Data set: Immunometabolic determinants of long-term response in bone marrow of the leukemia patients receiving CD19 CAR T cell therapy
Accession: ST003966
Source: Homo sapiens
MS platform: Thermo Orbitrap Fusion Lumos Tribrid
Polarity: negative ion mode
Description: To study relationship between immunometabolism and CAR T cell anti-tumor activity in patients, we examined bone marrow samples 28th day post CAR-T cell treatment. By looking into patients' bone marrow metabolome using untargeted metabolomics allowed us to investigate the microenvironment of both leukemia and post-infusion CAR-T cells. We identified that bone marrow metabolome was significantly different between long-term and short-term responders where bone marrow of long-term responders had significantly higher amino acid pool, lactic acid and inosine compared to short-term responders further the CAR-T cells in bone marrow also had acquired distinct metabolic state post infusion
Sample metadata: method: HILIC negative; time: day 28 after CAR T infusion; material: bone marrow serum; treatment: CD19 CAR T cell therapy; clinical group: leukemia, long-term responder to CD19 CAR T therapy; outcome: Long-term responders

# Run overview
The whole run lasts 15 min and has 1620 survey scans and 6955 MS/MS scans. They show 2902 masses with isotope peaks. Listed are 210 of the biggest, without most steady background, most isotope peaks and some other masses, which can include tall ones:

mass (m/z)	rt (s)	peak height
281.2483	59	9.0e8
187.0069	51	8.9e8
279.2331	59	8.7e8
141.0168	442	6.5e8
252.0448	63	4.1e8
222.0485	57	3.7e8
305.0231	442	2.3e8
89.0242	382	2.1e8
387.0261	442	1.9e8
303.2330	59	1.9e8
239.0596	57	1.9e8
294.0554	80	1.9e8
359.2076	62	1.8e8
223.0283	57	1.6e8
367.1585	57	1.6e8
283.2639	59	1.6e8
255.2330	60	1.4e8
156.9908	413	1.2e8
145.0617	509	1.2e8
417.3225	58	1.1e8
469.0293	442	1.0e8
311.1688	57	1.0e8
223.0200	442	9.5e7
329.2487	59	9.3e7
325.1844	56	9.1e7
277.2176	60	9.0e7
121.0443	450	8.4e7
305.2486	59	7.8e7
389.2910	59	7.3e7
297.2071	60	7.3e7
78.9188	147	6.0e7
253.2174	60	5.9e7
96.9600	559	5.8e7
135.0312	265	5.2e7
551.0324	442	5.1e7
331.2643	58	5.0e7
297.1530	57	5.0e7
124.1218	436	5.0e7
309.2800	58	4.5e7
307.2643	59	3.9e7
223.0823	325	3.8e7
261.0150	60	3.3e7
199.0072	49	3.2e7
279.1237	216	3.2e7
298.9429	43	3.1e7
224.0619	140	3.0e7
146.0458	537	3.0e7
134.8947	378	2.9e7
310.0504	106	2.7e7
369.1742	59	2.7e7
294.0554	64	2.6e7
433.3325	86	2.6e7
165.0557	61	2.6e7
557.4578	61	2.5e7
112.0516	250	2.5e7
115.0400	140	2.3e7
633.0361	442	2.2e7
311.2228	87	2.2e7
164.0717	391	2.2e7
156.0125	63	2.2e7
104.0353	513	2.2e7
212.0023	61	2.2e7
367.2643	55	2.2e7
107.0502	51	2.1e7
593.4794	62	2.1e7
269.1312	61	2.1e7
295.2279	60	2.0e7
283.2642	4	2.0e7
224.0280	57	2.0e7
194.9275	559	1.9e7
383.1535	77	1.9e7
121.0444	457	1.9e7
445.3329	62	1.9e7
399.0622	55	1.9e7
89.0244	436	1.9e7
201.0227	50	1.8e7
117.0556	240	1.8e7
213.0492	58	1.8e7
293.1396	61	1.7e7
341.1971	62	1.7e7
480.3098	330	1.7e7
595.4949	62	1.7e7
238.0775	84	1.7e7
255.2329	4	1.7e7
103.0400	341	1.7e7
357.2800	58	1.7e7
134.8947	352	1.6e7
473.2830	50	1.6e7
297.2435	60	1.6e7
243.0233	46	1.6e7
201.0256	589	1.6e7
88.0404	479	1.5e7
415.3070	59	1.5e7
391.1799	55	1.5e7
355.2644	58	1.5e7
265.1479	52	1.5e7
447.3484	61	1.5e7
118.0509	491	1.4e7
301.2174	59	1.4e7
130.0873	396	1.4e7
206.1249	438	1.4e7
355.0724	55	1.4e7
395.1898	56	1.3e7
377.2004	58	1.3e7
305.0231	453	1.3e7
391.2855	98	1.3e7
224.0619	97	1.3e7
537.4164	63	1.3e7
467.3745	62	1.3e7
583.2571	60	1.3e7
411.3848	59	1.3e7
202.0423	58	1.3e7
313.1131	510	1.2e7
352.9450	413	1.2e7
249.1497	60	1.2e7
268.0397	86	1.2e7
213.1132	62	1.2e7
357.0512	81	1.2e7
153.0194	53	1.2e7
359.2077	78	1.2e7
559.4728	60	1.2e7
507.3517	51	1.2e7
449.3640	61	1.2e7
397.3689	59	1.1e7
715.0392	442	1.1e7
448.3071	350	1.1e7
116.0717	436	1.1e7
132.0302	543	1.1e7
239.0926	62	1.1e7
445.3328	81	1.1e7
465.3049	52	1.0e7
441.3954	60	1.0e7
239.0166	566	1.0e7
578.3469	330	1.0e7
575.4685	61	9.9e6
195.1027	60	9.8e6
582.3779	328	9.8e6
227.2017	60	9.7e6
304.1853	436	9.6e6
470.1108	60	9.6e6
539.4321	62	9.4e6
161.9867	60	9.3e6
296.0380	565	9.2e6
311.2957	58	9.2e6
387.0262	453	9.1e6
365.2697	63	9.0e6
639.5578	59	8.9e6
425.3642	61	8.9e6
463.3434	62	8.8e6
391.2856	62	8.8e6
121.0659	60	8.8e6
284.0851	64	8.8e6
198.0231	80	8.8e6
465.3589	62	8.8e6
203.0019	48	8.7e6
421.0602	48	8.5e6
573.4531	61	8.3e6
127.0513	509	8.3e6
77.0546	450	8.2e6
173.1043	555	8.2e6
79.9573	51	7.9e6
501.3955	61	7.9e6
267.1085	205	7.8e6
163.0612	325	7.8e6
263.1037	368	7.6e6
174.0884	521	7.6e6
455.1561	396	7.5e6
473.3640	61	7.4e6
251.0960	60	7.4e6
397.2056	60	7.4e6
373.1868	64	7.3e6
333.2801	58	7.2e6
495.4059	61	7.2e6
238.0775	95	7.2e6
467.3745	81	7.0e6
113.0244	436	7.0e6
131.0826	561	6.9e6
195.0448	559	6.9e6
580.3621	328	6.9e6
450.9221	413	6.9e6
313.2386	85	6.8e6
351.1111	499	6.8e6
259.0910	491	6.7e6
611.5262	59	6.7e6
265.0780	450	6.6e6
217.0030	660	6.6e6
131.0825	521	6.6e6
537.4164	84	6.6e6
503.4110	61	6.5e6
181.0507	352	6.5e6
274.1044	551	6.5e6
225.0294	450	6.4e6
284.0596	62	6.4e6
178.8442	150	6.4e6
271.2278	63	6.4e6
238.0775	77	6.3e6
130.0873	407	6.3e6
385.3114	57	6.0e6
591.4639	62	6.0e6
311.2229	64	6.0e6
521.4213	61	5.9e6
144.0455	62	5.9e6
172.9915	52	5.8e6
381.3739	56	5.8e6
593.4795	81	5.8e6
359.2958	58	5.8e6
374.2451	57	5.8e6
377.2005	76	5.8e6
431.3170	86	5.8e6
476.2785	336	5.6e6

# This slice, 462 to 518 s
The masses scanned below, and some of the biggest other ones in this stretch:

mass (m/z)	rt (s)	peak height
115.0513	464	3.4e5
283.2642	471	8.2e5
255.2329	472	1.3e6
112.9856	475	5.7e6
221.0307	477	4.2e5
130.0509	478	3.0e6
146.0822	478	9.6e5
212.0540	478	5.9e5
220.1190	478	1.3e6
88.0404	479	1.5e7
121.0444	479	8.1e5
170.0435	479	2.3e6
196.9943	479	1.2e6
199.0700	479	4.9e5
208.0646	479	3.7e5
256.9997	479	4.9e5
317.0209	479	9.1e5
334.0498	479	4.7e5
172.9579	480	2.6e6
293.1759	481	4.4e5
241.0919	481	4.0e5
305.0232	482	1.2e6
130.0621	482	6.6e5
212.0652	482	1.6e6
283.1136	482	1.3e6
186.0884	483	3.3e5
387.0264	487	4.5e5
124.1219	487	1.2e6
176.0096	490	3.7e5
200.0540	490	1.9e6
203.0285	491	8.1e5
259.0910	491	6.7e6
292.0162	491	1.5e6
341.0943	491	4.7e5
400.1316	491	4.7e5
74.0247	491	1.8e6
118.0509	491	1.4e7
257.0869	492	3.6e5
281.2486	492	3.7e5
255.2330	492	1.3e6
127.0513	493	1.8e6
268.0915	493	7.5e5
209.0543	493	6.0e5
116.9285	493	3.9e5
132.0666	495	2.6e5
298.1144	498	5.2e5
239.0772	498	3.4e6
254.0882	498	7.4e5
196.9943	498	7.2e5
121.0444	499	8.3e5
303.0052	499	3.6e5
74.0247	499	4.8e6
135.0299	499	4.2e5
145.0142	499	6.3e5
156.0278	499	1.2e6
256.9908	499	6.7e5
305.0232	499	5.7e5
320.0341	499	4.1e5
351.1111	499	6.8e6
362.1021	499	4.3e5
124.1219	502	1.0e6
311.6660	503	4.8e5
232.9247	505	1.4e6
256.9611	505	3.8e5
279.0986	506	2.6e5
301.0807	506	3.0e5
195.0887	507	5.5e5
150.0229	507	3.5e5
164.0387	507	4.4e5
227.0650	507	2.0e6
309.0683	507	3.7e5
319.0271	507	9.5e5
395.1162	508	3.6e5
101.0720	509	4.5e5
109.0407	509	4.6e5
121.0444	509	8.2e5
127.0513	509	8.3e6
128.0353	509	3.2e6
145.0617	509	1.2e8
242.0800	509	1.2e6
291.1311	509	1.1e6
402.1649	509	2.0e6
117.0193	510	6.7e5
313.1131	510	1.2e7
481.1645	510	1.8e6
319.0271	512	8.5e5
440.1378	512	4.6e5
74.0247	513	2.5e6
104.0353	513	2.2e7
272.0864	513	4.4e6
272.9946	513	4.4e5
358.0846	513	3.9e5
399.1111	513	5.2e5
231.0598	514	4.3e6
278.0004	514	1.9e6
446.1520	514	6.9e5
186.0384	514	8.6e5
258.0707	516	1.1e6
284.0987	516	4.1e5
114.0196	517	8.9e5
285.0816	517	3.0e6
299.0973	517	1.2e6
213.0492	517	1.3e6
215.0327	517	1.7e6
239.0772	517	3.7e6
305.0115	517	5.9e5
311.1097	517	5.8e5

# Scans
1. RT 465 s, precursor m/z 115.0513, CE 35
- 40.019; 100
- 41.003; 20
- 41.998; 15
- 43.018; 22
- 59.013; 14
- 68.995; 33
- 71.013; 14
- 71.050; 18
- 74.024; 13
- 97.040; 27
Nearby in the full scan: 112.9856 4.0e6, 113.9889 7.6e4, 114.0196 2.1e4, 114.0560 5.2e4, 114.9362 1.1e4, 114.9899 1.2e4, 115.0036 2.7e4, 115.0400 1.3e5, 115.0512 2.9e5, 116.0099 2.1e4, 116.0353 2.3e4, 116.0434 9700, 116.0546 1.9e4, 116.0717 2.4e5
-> Likely formula C4H8N2O2 ([M-H]-, ion C4H7N2O2-). (p = 0.87).
Peak formulas, by exact mass: 97.040 = C4H5N2O- (loss of H2O); 74.024 = C2H4NO2- (loss of C2H3N); 71.013 = C3H3O2- (loss of CH4N2); 59.013 = C2H3O2- (loss of C2H4N2); 43.018 = C2H3O- (loss of C2H4N2O); 41.998 = CNO- (loss of C3H7NO); 41.003 = C2HO- (loss of C2H6N2O); 40.019 = C2H2N- (loss of C2H5NO2)

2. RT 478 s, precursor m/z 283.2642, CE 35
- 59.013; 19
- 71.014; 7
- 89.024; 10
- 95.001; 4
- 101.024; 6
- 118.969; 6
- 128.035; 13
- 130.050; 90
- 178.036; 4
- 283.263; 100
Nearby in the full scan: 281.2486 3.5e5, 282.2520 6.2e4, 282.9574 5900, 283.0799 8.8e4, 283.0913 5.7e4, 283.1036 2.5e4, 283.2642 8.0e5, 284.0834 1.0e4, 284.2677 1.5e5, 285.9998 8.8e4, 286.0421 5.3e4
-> Tentative composition C18H35O2-.

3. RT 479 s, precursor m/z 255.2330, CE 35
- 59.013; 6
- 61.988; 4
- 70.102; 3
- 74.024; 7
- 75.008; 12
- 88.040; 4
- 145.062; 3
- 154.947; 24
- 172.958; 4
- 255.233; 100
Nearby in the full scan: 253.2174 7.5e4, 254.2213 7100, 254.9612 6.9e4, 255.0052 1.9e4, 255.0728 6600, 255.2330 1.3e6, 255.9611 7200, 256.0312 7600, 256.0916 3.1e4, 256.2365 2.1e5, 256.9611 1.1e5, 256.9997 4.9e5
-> Tentative composition C16H31O2-.

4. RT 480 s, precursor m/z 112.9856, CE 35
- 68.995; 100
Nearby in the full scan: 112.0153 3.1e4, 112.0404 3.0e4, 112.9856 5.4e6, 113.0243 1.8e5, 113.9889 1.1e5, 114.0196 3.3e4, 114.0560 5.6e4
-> Likely Trifluoroacetic acid, O=C(O)C(F)(F)F (C2HF3O2, [M-H]-). (p = 0.76). Likely class: Carboxylic acids and derivatives.
Candidates for C2HF3O2 [M-H]-, with the chance of each: Trifluoroacetic acid, O=C(O)C(F)(F)F (76%); not listed (24%)
Peak formulas, by exact mass: 68.995 = CF3- (loss of CO2)

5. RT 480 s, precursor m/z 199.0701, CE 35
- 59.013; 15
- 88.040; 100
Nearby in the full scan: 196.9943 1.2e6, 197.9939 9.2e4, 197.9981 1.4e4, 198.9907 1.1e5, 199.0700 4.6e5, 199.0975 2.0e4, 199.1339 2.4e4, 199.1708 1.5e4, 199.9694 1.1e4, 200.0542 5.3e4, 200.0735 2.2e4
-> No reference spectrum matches. Formula: undetermined. Low-mass fragments fit 88.040 C3H6NO2-, 59.013 C2H3O2-.

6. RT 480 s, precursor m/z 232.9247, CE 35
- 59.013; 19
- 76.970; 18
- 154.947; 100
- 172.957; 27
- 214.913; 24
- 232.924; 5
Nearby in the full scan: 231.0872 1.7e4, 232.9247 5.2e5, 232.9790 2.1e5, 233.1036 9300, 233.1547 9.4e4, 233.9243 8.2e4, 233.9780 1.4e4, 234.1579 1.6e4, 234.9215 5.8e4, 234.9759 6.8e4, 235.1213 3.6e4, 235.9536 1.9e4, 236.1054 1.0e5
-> Likely inorganic or metal-containing ion. (p = 0.80)

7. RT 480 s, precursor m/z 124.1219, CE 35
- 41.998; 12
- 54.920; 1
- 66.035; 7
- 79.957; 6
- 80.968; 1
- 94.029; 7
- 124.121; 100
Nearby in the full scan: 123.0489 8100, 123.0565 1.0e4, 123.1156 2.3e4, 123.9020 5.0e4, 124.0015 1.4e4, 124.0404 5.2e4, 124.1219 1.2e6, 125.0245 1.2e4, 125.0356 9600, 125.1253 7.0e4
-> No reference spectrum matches. Formula: undetermined.

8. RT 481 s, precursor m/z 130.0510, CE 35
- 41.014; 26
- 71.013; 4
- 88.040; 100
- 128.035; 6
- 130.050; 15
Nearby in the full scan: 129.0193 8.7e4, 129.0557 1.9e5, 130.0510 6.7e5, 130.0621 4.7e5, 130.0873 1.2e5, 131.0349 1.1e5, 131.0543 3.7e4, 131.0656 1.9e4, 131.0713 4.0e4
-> Ion formula C5H8NO3-; adduct and structure open. (p = 1.00).
Peak formulas, by exact mass: 130.050 = C5H8NO3- (precursor); 88.040 = C3H6NO2- (loss of C2H2O)

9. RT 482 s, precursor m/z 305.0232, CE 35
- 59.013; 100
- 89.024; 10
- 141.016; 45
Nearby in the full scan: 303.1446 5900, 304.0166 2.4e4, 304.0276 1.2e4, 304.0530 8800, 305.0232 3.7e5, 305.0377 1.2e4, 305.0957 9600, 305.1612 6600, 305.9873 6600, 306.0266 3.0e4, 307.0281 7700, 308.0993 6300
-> Likely salt cluster ion: C8H12O8Na3-. (p = 0.96)

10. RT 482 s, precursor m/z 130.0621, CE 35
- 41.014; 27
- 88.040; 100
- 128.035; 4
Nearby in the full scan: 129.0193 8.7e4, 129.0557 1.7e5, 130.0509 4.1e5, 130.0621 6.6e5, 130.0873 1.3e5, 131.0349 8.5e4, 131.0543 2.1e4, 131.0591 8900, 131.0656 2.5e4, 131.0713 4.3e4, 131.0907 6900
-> Ion formula C4H8N3O2-; adduct and structure open. (p = 1.00).
Peak formulas, by exact mass: 88.040 = C3H6NO2- (loss of CH2N2)

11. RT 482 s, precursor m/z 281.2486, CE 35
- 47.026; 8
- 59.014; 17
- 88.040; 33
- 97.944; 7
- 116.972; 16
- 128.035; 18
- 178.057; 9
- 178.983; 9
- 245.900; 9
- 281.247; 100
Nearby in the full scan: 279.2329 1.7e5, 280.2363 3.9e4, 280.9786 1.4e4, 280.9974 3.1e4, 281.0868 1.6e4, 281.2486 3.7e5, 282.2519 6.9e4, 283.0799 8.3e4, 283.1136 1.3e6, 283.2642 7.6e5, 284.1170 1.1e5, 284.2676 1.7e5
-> Tentative composition C18H33O2-. A better scan would help confirm this.

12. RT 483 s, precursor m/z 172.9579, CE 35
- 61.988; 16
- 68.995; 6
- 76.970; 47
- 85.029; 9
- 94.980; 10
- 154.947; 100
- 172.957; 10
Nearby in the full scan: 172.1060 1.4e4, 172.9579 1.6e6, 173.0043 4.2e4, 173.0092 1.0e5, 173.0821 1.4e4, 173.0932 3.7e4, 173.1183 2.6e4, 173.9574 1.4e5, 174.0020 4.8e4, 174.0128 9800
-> Likely inorganic or metal-containing ion. (p = 0.80)

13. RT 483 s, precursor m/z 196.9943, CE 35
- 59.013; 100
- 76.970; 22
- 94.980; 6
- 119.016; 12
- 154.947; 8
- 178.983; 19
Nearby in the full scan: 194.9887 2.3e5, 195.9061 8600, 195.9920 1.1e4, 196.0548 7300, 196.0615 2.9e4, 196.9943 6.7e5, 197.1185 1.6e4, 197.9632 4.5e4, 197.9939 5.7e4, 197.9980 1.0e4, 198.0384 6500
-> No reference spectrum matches. Formula candidates: C5H9O4S2- 0.74. If right, neutral C5H10O4S2, [M-H]-. Assuming C5H9O4S2-: peaks explained: 178.983 C5H7O3S2-, 154.947 C2H3O4S2-, 119.016 C4H7O2S-, 94.980 CH3O3S-, 76.970 CHO2S-, 59.013 C2H3O2-. Losses from the precursor: H2O to 178.983.

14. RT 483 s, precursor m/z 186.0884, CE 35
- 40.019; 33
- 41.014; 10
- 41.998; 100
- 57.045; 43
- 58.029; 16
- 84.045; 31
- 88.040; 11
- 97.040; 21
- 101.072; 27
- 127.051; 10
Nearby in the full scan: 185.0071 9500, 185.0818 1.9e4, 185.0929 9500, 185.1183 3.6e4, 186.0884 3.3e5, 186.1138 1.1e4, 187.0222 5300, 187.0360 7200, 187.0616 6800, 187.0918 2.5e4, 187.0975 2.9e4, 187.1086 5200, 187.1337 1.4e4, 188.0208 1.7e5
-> Likely formula C7H13N3O3 ([M-H]-, ion C7H12N3O3-). (p = 0.99). Likely class: Carboxylic acids and derivatives.
Candidates for C7H13N3O3 [M-H]-, with the chance of each: 5-amino-2-(1-aminoethylideneamino)-5-oxopentanoic acid, CC(N)=NC(CCC(N)=O)C(=O)O (8%); CC(=N)NC(=O)CCC(N)C(=O)O (in silico) (6%); CC(N)=NCC(=O)NC(C)C(=O)O (in silico) (3%); not listed (83%)
Peak formulas, by exact mass: 127.051 = C5H7N2O2- (loss of C2H5NO); 101.072 = C4H9N2O- (loss of C3H3NO2); 97.040 = C4H5N2O- (loss of C3H7NO2); 88.040 = C3H6NO2- (loss of C4H6N2O); 84.045 = C4H6NO-; 58.029 = C2H4NO-; 57.045 = C2H5N2-; 41.998 = CNO-; 40.019 = C2H2N-

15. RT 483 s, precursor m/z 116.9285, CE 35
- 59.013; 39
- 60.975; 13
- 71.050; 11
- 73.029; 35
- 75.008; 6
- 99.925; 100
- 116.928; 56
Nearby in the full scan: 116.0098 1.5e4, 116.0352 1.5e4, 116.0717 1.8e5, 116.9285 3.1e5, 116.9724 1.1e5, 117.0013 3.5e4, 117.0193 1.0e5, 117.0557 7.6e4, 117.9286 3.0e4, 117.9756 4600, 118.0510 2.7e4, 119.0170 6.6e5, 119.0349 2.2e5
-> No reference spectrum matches. Formula: undetermined. The spectrum may be mixed.

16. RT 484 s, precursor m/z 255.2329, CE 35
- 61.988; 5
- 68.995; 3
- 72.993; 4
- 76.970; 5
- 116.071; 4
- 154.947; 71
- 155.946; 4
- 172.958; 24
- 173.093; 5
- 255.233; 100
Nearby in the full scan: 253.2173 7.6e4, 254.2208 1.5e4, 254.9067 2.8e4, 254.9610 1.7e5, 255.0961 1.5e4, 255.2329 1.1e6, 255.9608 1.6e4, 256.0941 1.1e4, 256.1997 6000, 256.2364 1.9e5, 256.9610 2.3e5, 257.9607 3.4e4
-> Ion formula C16H31O2-; adduct and structure open.

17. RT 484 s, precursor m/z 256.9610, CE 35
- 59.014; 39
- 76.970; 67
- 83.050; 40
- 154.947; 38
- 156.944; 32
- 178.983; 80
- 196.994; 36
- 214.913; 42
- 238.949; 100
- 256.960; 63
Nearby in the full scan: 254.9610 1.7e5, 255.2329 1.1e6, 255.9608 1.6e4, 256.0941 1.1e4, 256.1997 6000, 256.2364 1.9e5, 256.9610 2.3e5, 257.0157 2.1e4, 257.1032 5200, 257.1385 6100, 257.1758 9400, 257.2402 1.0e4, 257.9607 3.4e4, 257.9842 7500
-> Likely inorganic or metal-containing ion. (p = 0.80) The spectrum may be mixed.

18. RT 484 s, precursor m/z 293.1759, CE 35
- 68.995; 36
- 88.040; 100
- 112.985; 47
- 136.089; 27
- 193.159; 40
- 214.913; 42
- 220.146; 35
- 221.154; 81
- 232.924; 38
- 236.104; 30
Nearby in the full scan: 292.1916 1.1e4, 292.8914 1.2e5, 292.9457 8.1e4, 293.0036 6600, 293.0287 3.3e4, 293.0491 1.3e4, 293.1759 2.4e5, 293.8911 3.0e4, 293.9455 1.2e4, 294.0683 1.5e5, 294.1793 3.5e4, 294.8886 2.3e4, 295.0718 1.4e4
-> Likely formula C17H26O4 ([M-H]-, ion C17H25O4-). Some main peaks are unassigned, so the spectrum may be mixed. The spectrum may be mixed.

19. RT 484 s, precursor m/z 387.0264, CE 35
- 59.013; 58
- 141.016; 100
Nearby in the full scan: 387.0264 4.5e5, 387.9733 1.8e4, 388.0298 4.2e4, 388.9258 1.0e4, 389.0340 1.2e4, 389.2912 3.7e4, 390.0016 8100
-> Likely salt cluster ion: C10H15O10Na4-. (p = 0.86)

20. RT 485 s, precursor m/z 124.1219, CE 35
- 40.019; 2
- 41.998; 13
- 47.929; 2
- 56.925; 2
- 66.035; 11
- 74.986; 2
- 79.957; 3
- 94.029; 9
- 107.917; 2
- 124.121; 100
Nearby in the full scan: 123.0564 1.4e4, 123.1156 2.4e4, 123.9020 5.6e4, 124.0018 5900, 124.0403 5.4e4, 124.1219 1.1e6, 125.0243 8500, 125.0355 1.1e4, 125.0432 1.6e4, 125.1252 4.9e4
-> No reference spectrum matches. Formula: undetermined.

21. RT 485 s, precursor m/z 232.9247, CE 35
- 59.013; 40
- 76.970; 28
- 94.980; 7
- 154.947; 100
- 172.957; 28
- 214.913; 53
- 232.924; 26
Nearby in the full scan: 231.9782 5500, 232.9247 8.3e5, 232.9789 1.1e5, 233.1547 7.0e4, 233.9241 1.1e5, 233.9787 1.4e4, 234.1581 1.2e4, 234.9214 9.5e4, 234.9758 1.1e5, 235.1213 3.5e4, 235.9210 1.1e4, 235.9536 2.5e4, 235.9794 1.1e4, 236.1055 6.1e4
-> Likely inorganic or metal-containing ion. (p = 0.80)

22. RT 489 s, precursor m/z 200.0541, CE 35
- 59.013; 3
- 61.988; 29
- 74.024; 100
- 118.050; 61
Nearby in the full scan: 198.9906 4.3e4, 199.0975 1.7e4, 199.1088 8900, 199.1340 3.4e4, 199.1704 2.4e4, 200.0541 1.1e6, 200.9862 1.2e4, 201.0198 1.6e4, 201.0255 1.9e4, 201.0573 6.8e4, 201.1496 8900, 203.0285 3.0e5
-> Ion formula C6H11NNaO5-; adduct and structure open. Another ion of the same compound would help confirm this. (p = 0.91).
Peak formulas, by exact mass: 118.050 = C4H8NO3- (loss of C2H3NaO2); 74.024 = C2H4NO2-

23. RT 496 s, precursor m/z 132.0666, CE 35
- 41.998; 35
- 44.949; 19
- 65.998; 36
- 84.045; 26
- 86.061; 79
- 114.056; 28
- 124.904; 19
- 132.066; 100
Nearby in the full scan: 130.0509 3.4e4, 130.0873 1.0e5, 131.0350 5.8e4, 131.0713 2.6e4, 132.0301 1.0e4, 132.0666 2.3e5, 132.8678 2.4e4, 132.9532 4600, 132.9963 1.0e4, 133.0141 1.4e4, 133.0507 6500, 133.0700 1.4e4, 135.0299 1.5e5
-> Ion formula C5H10NO3-; adduct and structure open. (p = 1.00).
Peak formulas, by exact mass: 132.066 = C5H10NO3- (precursor); 114.056 = C5H8NO2- (loss of H2O); 86.061 = C4H8NO- (loss of CH2O2); 84.045 = C4H6NO- (loss of CH4O2); 65.998 = C3NO-; 41.998 = CNO- (loss of C4H10O2)

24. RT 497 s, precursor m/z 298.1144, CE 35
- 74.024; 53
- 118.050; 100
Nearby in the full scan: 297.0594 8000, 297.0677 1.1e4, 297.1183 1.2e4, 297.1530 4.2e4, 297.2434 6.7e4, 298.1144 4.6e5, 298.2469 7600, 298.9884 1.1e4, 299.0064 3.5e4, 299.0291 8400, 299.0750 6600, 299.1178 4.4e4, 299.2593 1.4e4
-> Tentative composition C10H20NO9-. (p = 0.87).
Peak formulas, by exact mass: 118.050 = C4H8NO3-; 74.024 = C2H4NO2-

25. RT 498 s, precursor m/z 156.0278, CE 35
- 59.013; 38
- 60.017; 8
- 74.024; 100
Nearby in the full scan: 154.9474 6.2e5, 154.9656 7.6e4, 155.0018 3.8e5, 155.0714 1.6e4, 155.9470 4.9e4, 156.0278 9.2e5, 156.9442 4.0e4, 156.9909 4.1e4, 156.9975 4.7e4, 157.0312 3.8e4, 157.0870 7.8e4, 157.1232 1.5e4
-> Ion formula C4H7NNaO4-; adduct and structure open. Another ion of the same compound would help confirm this. (p = 0.90).
Peak formulas, by exact mass: 74.024 = C2H4NO2- (loss of C2H3NaO2); 59.013 = C2H3O2- (loss of C2H4NNaO2)

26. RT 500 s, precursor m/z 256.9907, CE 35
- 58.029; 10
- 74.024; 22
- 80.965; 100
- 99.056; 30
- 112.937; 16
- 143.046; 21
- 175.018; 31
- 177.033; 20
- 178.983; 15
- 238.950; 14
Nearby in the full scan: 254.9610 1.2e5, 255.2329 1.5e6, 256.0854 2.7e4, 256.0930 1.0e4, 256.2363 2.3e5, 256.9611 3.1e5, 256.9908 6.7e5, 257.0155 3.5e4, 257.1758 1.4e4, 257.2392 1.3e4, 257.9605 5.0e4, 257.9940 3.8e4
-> Ion formula C5H9N2O6S2-; adduct and structure open. (p = 1.00).
Peak formulas, by exact mass: 177.033 = C5H9N2O3S- (loss of SO3); 175.018 = C5H7N2O3S- (loss of H2O3S); 143.046 = C5H7N2O3-; 112.937 = HO3S2-; 99.056 = C4H7N2O-; 80.965 = HO3S-; 74.024 = C2H4NO2-; 58.029 = C2H4NO-

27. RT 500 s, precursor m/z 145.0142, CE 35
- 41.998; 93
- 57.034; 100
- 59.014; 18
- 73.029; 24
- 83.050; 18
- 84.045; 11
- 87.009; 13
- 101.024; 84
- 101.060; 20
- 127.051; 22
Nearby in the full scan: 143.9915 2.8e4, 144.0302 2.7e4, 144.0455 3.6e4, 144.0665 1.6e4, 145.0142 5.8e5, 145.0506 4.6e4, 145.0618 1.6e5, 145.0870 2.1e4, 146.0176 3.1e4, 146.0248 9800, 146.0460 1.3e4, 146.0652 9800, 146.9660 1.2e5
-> Ion formula C5H5O5-; adduct and structure open. (p = 1.00).
Peak formulas, by exact mass: 101.024 = C4H5O3- (loss of CO2); 87.009 = C3H3O3- (loss of C2H2O2); 73.029 = C3H5O2- (loss of C2O3); 59.014 = C2H3O2- (loss of C3H2O3); 57.034 = C3H5O- (loss of C2O4)

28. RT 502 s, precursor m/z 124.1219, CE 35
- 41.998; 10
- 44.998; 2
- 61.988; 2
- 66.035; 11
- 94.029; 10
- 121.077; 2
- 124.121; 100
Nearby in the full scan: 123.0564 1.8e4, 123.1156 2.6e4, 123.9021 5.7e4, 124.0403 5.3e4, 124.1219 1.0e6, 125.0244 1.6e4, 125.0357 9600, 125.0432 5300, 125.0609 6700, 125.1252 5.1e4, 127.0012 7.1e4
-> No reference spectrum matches. Formula: undetermined.

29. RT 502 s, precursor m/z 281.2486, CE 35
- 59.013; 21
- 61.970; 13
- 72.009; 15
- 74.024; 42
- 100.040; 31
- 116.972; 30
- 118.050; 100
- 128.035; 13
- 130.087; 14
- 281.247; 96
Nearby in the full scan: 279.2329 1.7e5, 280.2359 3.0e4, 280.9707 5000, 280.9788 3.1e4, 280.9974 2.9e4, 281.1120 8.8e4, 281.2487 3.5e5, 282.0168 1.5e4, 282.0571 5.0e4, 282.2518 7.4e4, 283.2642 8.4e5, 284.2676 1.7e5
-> Tentative composition C18H33O2-. A better scan would help confirm this. Some main peaks are unassigned, so the spectrum may be mixed.

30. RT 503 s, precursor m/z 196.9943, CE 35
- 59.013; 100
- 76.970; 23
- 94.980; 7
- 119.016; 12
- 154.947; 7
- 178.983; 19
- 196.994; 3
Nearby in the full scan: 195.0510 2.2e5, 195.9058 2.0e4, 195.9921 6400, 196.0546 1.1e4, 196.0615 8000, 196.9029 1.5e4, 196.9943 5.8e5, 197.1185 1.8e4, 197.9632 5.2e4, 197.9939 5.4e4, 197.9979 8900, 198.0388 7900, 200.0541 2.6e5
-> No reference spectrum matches. Formula candidates: C5H9O4S2- 0.72. If right, neutral C5H10O4S2, [M-H]-. Assuming C5H9O4S2-: assigned ions: 178.983 C5H7O3S2-, 154.947 C2H3O4S2-, 119.016 C4H7O2S-, 94.980 CH3O3S-, 76.970 CHO2S-, 59.013 C2H3O2-. Losses from the precursor: H2O to 178.983.

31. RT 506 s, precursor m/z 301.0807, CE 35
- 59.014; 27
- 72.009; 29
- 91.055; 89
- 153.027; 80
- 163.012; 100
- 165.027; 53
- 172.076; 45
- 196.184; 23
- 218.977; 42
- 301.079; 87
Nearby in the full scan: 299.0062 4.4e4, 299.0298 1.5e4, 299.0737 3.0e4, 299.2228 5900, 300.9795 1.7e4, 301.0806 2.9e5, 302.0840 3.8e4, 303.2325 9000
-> Likely Asp-Phe, NC(CC(=O)O)C(=O)NC(Cc1ccccc1)C(=O)O or a close isomer (C13H16N2O5, [M+Na-2H]-). Another ion of the same compound would help confirm this. (p = 0.85).
Peak formulas, by exact mass: 301.079 = C13H14N2NaO5- (precursor); 172.076 = C11H10NO-; 165.027 = C5H6N2NaO3-; 163.012 = C5H4N2NaO3-; 153.027 = C4H6N2NaO3-; 91.055 = C7H7-; 72.009 = C2H2NO2-; 59.014 = C2H3O2-

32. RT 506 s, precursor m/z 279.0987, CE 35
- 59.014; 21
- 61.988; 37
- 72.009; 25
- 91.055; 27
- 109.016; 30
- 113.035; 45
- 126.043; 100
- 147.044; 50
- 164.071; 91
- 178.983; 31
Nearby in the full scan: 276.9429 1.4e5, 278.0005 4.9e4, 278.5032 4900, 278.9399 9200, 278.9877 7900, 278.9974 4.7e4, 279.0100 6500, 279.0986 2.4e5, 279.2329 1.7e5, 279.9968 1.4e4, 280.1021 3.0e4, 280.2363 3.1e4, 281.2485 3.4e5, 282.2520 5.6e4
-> Elutes with scan 31, and the two masses fit one molecule, C13H16N2O5, as [M+Na-2H]- there and [M-H]- here. Formula C13H16N2O5, ion [M-H]-. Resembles Asp-Phe (NC(CC(=O)O)C(O)=NC(Cc1ccccc1)C(=O)O) but not peak for peak; possibly an isomer.
Peak formulas, by exact mass: 164.071 = C9H10NO2-; 147.044 = C9H7O2-; 126.043 = C5H6N2O2-•; 113.035 = C4H5N2O2-; 109.016 = C5H3NO2-•; 91.055 = C7H7-; 72.009 = C2H2NO2-

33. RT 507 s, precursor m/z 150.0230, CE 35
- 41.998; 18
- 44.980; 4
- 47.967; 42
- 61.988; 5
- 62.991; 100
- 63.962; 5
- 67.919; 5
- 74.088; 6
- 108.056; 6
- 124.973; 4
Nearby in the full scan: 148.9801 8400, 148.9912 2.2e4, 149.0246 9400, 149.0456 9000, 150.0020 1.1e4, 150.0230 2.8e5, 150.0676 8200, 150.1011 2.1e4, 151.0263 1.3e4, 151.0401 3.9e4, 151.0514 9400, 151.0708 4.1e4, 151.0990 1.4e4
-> [M-H]- of C4H9NO3S; best candidate, uncertain: S-Methyl-cysteine sulfoxide, C[S+]([O-])CC(N)C(=O)O. (p = 0.57).
Candidates for C4H9NO3S [M-H]-, with the chance of each: S-Methyl-cysteine sulfoxide, C[S+]([O-])CC(N)C(=O)O (57%); not listed (43%)
Peak formulas, by exact mass: 62.991 = CH3OS- (loss of C3H5NO2); 41.998 = CNO-

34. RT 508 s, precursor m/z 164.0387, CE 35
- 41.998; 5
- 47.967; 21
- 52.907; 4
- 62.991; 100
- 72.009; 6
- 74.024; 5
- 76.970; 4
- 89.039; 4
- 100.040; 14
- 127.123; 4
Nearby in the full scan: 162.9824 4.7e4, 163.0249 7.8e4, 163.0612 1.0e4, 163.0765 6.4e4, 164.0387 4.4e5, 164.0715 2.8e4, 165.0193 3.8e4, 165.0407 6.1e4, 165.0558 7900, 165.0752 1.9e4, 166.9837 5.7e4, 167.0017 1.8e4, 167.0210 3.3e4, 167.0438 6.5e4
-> Likely Methionine sulfoxide, C[S+]([O-])CCC(N)C(=O)O (C5H11NO3S, [M-H]-). (p = 0.82).
Candidates for C5H11NO3S [M-H]-, with the chance of each: Methionine sulfoxide, C[S+]([O-])CCC(N)C(=O)O (82%); not listed (18%)
Peak formulas, by exact mass: 100.040 = C4H6NO2- (loss of CH4OS); 74.024 = C2H4NO2- glycinate; 72.009 = C2H2NO2- (loss of C3H8OS); 62.991 = CH3OS-; 41.998 = CNO-

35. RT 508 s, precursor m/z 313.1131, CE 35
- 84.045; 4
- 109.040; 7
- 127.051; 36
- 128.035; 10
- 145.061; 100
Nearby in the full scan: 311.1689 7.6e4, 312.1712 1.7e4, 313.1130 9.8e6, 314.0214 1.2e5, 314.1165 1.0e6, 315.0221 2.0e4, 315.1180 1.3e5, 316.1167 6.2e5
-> Ion formula C10H18N4NaO6-; adduct and structure open. Another ion of the same compound would help confirm this. (p = 0.96).
Peak formulas, by exact mass: 145.061 = C5H9N2O3-; 128.035 = C5H6NO3-; 127.051 = C5H7N2O2-; 109.040 = C5H5N2O-

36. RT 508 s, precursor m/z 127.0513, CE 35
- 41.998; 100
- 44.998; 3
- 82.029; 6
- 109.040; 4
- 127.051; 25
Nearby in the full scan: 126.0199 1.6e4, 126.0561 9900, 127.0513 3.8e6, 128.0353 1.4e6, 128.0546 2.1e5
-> Elutes with scan 35, whose fragments include this mass, so it may be a piece formed before the scan. Without that clue: Ion formula C5H7N2O2-; adduct and structure open. (p = 0.99).
Peak formulas, by exact mass: 127.051 = C5H7N2O2- (precursor); 82.029 = C4H4NO- (loss of CH3NO); 41.998 = CNO- (loss of C4H7NO)

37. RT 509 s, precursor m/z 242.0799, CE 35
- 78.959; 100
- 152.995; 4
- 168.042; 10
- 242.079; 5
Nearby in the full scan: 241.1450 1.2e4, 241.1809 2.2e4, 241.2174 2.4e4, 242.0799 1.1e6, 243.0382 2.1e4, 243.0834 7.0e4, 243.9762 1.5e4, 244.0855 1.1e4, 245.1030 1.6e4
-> Likely formula C7H18NO6P ([M-H]-, ion C7H17NO6P-). (p = 0.95).
Peak formulas, by exact mass: 242.079 = C7H17NO6P- (precursor); 168.042 = C4H11NO4P- (loss of C3H6O2); 78.959 = O3P-

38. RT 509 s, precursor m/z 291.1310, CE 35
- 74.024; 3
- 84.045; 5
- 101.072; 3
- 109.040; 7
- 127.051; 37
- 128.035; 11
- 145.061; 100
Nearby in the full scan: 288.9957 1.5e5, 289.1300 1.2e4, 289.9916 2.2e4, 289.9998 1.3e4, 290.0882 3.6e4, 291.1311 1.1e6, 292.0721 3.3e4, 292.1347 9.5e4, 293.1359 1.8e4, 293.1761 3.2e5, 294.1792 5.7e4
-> Ion formula C10H19N4O6-; adduct and structure open. (p = 1.00).
Peak formulas, by exact mass: 145.061 = C5H9N2O3-; 128.035 = C5H6NO3-; 127.051 = C5H7N2O2-; 109.040 = C5H5N2O-; 84.045 = C4H6NO-

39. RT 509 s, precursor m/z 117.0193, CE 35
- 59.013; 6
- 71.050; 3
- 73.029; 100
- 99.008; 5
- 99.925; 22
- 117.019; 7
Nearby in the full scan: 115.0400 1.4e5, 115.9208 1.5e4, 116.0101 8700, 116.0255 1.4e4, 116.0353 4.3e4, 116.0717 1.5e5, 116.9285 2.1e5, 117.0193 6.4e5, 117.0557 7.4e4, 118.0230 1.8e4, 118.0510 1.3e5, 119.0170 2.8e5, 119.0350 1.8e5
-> Likely formula C4H6O4 ([M-H]-, ion C4H5O4-). (p = 0.97).
Candidates for C4H6O4 [M-H]-, with the chance of each: Succinic acid, O=C(O)CCC(=O)O (37%); not listed (63%)
Peak formulas, by exact mass: 117.019 = C4H5O4- (precursor); 99.008 = C4H3O3- (loss of H2O); 73.029 = C3H5O2- (loss of CO2); 59.013 = C2H3O2- (loss of C2H2O2)

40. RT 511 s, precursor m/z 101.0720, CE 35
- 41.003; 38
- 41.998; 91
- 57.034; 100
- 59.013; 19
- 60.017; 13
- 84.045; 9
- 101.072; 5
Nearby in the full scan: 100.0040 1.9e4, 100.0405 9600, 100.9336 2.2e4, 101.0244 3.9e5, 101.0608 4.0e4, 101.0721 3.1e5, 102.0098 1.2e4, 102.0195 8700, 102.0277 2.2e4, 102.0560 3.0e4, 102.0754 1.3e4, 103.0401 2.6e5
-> Likely formula C4H10N2O ([M-H]-, ion C4H9N2O-). (p = 0.97).
Peak formulas, by exact mass: 101.072 = C4H9N2O- (precursor); 84.045 = C4H6NO- (loss of NH3); 57.034 = C3H5O- (loss of CH4N2); 41.998 = CNO- (loss of C3H9N); 41.003 = C2HO- (loss of C2H8N2)

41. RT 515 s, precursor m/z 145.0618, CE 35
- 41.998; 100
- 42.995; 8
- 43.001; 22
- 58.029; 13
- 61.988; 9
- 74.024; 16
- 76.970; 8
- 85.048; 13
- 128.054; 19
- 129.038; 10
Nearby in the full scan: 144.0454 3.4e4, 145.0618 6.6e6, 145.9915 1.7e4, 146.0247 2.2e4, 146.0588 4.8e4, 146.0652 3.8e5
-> Likely formula C5H10N2O3 ([M-H]-, ion C5H9N2O3-). (p = 0.99).
Candidates for C5H10N2O3 [M-H]-, with the chance of each: Glutamine, NC(=O)CCC(N)C(=O)O (28%); CC(=O)NCC(N)C(=O)O (4%); not listed (68%)
Peak formulas, by exact mass: 74.024 = C2H4NO2- (loss of C3H5NO); 58.029 = C2H4NO- (loss of C3H5NO2); 41.998 = CNO-

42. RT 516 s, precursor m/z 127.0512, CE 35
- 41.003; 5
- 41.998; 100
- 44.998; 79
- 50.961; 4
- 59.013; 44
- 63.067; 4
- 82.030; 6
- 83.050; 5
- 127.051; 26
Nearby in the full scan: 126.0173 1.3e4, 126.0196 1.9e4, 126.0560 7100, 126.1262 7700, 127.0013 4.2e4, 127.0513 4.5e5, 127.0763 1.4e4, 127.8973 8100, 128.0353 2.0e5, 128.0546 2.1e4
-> Comes out with scan 41, and together they fit one molecule, C5H10N2O3, as [M-H]- there and [M-H-H2O]- here. The ion is then C5H7N2O2-.
Peak formulas, by exact mass: 127.051 = C5H7N2O2- (precursor); 82.030 = C4H4NO- (loss of CH3NO); 59.013 = C2H3O2- (loss of C3H4N2); 44.998 = CHO2- (loss of C4H6N2); 41.998 = CNO- (loss of C4H7NO); 41.003 = C2HO- (loss of C3H6N2O)

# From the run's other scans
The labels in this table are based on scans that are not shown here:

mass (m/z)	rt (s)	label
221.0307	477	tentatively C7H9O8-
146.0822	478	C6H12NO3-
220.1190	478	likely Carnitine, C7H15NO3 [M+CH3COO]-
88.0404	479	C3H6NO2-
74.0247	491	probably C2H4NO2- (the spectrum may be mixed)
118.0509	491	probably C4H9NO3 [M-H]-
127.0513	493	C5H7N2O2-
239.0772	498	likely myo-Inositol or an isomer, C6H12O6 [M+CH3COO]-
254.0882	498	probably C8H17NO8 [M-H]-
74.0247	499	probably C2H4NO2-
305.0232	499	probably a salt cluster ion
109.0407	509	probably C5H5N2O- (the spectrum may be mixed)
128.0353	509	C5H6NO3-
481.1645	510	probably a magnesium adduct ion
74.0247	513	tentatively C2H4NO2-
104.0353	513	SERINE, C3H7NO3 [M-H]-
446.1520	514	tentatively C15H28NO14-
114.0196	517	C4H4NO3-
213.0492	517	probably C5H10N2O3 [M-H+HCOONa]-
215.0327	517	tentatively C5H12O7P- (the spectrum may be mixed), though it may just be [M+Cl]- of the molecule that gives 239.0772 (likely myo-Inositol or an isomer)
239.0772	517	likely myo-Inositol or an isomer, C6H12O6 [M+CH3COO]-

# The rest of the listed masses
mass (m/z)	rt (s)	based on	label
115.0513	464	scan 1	probably C4H8N2O2 [M-H]-
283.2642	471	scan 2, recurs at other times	tentatively C18H35O2- (perhaps background, or a peak's tail)
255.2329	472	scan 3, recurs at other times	tentatively C16H31O2- (perhaps background, or a peak's tail)
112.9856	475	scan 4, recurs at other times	likely Trifluoroacetic acid, C2HF3O2 [M-H]-, usually a lab contaminant (perhaps background, or a peak's tail)
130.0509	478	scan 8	C5H8NO3-
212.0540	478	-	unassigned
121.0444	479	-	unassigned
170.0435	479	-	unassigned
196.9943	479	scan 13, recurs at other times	unassigned (perhaps background, or a peak's tail)
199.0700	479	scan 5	unassigned
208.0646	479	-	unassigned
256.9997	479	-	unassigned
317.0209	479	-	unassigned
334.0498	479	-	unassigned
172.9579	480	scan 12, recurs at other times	probably an inorganic or metal-containing ion (perhaps background, or a peak's tail)
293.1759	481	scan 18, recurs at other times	probably C17H26O4 [M-H]- (the spectrum may be mixed) (perhaps background, or a peak's tail)
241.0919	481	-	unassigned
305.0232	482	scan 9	probably a salt cluster ion
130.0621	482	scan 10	C4H8N3O2-
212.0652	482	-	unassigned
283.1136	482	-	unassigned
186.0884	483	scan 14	probably C7H13N3O3 [M-H]-
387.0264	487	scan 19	probably a salt cluster ion
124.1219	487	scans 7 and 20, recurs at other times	unassigned (perhaps background, or a peak's tail)
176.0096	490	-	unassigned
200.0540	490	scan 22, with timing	probably [M-H+CH3COONa]- of the molecule that gives 118.0509 (C4H9NO3)
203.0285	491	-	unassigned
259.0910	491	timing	probably [2M+Na-2H]- of the molecule that gives 118.0509 (C4H9NO3)
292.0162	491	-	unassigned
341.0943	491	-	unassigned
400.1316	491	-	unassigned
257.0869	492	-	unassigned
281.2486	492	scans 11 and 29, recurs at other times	tentatively C18H33O2- (perhaps background, or a peak's tail)
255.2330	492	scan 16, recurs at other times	probably C16H31O2- (perhaps background, or a peak's tail)
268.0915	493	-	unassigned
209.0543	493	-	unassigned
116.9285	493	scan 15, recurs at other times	unassigned (perhaps background, or a peak's tail)
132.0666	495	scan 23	C5H10NO3-
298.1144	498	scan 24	tentatively C10H20NO9-
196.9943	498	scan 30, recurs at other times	unassigned (perhaps background, or a peak's tail)
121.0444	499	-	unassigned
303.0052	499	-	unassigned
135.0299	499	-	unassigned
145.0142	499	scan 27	C5H5O5-
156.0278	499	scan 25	probably C4H7NNaO4-
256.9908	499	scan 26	C5H9N2O6S2-
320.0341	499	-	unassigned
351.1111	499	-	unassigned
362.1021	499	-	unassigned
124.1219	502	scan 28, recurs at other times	unassigned (perhaps background, or a peak's tail)
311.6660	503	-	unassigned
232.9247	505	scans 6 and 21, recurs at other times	probably an inorganic or metal-containing ion (perhaps background, or a peak's tail)
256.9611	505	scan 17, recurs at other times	probably an inorganic or metal-containing ion (perhaps background, or a peak's tail)
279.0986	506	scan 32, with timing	probably [M-H]- of the molecule that gives 301.0807 (likely Asp-Phe or an isomer)
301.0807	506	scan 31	likely Asp-Phe or an isomer, C13H16N2O5 [M+Na-2H]-
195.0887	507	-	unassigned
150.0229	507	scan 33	tentatively S-Methyl-cysteine sulfoxide, C4H9NO3S [M-H]-
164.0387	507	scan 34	likely Methionine sulfoxide, C5H11NO3S [M-H]-
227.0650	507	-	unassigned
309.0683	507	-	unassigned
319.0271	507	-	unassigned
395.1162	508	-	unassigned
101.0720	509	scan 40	probably C4H10N2O [M-H]-
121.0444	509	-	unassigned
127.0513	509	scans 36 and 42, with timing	probably [M-H-H2O]- of the molecule that gives 145.0617 (C5H10N2O3)
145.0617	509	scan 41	probably C5H10N2O3 [M-H]-
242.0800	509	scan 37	probably C7H18NO6P [M-H]-
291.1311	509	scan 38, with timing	probably [2M-H]- of the molecule that gives 145.0617 (C5H10N2O3)
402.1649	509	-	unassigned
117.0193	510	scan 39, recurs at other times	probably C4H6O4 [M-H]- (perhaps background, or a peak's tail)
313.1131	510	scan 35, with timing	probably [2M+Na-2H]- of the molecule that gives 145.0617 (C5H10N2O3)
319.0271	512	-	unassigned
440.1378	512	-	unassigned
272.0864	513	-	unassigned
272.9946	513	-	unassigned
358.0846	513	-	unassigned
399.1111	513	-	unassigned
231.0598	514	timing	probably [2M+Na-2H]- of the molecule that gives 104.0353 (SERINE)
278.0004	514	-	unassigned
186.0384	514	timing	probably [M-H+CH3COONa]- of the molecule that gives 104.0353 (SERINE)
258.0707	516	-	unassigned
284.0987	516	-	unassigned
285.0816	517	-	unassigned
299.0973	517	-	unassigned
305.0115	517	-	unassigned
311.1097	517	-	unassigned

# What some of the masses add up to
- At 491 s, 3 masses probably come from one molecule, C4H9NO3: 118.0509 [M-H]-, 200.0540 [M-H+CH3COONa]- and 259.0910 [2M+Na-2H]-.
- At 506 s, 2 masses probably come from one molecule, likely Asp-Phe or an isomer (C13H16N2O5): 301.0807 [M+Na-2H]- and 279.0986 [M-H]-.
- At 509 s, 4 masses probably come from one molecule, C5H10N2O3: 145.0617 [M-H]-, 127.0513 [M-H-H2O]-, 291.1311 [2M-H]- and 313.1131 [2M+Na-2H]-.
- At 513 s, 3 masses probably come from one molecule, SERINE (C3H7NO3): 104.0353 [M-H]-, 186.0384 [M-H+CH3COONa]- and 231.0598 [2M+Na-2H]-.